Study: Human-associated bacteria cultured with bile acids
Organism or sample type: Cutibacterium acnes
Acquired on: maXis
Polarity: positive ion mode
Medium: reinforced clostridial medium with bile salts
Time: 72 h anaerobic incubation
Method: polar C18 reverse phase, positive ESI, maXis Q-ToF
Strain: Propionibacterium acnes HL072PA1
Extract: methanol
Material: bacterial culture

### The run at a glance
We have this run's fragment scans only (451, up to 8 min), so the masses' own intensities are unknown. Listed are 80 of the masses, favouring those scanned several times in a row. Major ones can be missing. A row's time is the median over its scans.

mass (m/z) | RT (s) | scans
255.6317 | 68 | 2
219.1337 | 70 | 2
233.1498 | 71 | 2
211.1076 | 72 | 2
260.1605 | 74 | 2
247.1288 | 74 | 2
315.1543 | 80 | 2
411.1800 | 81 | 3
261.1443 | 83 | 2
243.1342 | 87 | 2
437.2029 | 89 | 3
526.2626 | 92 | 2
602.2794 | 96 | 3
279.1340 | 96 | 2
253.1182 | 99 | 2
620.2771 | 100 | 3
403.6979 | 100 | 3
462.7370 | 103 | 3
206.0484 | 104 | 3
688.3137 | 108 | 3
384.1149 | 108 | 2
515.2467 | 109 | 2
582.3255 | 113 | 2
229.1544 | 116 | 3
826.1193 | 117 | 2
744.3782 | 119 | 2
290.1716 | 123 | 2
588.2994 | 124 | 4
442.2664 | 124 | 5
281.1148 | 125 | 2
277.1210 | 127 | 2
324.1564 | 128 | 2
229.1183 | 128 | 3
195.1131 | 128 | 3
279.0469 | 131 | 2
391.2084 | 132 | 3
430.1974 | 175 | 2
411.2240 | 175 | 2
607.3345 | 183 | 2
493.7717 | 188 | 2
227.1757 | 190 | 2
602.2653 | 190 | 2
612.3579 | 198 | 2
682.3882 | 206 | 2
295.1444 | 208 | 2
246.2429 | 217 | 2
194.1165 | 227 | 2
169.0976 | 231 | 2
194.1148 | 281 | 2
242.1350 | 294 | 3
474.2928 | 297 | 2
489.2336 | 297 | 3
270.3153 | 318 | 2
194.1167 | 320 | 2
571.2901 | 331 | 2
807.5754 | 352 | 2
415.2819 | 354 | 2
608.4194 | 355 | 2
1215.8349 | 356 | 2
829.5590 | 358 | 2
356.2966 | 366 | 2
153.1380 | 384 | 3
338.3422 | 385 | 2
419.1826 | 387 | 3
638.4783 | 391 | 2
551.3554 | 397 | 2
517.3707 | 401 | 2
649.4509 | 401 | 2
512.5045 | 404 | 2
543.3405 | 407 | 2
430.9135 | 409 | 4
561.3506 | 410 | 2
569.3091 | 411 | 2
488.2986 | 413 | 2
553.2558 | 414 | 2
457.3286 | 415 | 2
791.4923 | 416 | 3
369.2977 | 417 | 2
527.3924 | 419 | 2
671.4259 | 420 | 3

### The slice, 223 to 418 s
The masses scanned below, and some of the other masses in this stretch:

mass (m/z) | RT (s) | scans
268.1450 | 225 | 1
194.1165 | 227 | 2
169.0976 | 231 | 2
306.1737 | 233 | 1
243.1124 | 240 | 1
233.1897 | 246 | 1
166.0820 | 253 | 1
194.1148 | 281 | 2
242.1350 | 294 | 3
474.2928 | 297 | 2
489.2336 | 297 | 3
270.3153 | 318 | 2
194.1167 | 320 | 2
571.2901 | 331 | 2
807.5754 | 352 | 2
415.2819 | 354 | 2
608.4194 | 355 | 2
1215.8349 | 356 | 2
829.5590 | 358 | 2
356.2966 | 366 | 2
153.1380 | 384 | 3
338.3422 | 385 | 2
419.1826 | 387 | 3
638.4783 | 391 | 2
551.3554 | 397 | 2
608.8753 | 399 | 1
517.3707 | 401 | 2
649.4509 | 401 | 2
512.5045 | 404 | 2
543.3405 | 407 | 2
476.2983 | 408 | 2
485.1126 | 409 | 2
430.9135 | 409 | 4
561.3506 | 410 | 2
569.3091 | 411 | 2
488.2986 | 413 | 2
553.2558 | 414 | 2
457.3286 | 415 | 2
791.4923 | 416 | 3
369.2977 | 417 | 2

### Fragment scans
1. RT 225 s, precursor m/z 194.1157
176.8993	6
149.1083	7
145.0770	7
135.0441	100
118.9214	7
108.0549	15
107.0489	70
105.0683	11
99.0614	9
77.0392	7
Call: Not annotated.

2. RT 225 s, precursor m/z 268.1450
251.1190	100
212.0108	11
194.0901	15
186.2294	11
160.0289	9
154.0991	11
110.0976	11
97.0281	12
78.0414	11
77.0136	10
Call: Tentative composition C16H18N3O+.
Annotated peaks:
m/z 77.0136 C4HN2+
m/z 251.1190 C16H15N2O+

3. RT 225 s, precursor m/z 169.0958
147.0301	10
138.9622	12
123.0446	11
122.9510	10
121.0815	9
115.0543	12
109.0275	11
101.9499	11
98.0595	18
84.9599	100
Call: By mass alone: 123.0446 C7H7O2+.

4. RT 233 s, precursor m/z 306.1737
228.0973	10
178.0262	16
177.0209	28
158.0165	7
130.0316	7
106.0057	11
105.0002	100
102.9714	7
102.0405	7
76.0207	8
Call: Tentative composition C14H28NO4S+. This scan alone may not settle the call.
Annotated peaks:
m/z 76.0207 C2H6NS+
m/z 105.0002 C3H5O2S+
m/z 130.0316 C5H8NOS+
m/z 177.0209 C6H9O4S+

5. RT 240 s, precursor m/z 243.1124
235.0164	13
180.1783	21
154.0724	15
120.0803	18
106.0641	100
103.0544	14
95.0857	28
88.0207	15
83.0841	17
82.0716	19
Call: By mass alone: 120.0803 C8H10N+, 103.0544 C8H7+, 95.0857 C7H11+. Possible markers: 120.0803 (phenylalanine immonium).

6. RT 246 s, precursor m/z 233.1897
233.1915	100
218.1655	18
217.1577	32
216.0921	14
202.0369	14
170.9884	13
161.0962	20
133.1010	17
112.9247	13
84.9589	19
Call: Tentative composition C16H25O+. Much of the strong signal is not assigned to this ion.

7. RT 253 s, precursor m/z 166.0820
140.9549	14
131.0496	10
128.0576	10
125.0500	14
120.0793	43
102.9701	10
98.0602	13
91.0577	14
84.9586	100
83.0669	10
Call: By mass alone: 98.0602 C5H8NO+.

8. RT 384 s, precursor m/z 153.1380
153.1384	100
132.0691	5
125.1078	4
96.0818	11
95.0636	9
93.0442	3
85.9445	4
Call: The ion is C9H17N2+. This scan alone may not settle the call.

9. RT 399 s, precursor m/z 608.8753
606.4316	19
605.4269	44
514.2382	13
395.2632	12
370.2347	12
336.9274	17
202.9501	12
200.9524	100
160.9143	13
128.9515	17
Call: Likely inorganic or metal-containing ion. This scan alone may not settle the call.

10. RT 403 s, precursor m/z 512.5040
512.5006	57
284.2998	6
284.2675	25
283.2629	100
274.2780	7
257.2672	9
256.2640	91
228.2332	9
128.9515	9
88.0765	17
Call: The ion is C32H66NO3+. This scan alone may not settle the call.
Annotated peaks:
m/z 88.0765 C4H10NO+
m/z 228.2332 C14H30NO+
m/z 256.2640 C16H34NO+
m/z 283.2629 C18H35O2+
m/z 512.5006 C32H66NO3+ (precursor)

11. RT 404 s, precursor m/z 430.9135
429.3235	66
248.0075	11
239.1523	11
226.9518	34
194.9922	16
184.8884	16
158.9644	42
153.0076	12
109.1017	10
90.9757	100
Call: Likely salt cluster ion.

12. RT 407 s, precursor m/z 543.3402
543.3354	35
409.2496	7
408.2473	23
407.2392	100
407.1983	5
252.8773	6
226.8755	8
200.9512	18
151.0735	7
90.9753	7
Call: Tentative composition C29H48N2NaO6+. Another ion of the same compound would help confirm this.
Annotated peaks:
m/z 151.0735 C7H12NaO2+
m/z 407.2392 C21H36NaO6+

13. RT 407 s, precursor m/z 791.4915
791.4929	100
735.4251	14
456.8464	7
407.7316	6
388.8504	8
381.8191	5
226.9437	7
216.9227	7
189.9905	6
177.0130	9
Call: Tentative composition C42H72NaO12+.

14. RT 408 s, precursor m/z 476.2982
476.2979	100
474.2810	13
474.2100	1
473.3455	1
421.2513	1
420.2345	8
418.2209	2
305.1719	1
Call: Tentative composition C25H43NNaO6+. This scan alone may not settle the call.

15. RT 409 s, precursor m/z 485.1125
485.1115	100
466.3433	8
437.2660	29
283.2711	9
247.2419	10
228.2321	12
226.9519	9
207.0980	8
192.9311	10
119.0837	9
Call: The ion is C23H21F3N2NaO3S+. Another ion of the same compound would help confirm this.

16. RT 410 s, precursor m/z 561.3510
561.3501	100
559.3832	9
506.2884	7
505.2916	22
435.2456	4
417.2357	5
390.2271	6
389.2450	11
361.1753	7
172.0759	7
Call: Tentative composition C29H50N2NaO7+.

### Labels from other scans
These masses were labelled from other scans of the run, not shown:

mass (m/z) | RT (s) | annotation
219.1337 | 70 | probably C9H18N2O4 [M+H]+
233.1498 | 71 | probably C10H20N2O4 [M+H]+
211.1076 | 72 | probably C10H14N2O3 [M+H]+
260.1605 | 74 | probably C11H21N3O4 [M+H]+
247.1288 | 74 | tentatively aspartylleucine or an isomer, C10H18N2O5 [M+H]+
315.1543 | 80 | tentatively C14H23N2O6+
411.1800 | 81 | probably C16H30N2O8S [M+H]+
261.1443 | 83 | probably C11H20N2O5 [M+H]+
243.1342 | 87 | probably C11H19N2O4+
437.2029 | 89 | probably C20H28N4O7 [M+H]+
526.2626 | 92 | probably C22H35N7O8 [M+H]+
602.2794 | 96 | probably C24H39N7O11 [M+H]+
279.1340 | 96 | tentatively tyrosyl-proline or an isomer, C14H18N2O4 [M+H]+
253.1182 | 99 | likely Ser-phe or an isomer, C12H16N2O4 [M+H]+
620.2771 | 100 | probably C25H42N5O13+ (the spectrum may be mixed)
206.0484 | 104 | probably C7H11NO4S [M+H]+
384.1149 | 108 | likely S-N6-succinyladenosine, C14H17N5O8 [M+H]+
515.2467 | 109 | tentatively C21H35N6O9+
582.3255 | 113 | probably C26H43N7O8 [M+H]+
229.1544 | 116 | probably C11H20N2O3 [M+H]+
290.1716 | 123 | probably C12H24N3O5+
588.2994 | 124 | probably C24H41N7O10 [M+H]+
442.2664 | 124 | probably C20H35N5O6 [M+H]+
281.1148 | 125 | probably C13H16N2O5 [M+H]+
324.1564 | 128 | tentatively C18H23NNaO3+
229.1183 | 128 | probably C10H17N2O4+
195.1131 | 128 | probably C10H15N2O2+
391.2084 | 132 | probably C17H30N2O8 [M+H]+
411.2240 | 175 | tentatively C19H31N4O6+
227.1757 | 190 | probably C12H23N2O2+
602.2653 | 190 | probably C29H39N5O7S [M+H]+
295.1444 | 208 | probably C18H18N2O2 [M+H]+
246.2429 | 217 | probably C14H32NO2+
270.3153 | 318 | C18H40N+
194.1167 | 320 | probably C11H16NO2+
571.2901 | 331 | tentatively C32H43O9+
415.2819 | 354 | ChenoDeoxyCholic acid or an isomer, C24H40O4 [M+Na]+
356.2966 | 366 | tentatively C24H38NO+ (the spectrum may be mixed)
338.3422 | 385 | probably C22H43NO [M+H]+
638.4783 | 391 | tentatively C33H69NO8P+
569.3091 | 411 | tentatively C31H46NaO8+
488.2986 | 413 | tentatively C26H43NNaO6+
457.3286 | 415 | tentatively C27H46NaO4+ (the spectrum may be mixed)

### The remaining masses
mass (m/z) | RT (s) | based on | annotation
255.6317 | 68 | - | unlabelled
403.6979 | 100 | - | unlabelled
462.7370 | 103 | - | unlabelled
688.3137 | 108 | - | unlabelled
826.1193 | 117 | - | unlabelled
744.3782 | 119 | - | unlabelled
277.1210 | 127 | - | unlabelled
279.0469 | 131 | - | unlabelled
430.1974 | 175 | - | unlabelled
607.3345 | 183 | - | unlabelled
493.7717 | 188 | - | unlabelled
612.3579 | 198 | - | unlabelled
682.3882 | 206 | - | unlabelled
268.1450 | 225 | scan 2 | tentatively C16H18N3O+
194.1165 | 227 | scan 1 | unlabelled
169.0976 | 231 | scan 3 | unlabelled
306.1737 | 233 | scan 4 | tentatively C14H28NO4S+
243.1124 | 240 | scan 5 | unlabelled
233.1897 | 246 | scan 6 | tentatively C16H25O+ (the spectrum may be mixed)
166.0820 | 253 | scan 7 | unlabelled
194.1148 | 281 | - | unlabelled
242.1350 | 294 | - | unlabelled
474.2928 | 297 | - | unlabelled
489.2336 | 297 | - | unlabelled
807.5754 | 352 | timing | probably [2M+Na]+ of the molecule that gives 415.2819 (ChenoDeoxyCholic acid or an isomer)
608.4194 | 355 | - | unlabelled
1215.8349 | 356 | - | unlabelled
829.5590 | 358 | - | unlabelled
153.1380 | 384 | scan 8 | probably C9H17N2+
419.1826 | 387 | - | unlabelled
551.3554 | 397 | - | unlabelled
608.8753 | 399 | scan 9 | probably an inorganic or metal-containing ion
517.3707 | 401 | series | likely a PEG-type polymer or detergent, in a series with steps of C2H4O
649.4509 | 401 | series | likely a PEG-type polymer or detergent, in a series with steps of C2H4O
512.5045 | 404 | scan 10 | probably C32H66NO3+
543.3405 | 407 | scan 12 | tentatively C29H48N2NaO6+
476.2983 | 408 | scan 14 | tentatively C25H43NNaO6+
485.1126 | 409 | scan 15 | probably C23H21F3N2NaO3S+
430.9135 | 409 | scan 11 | probably a salt cluster ion
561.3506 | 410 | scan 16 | tentatively C29H50N2NaO7+
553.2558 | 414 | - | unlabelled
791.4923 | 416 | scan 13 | tentatively C42H72NaO12+
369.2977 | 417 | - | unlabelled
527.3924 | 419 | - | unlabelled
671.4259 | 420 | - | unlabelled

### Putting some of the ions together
- At 354 s, 2 masses probably come from one molecule, ChenoDeoxyCholic acid or an isomer (C24H40O4): 415.2819 [M+Na]+ and 807.5754 [2M+Na]+.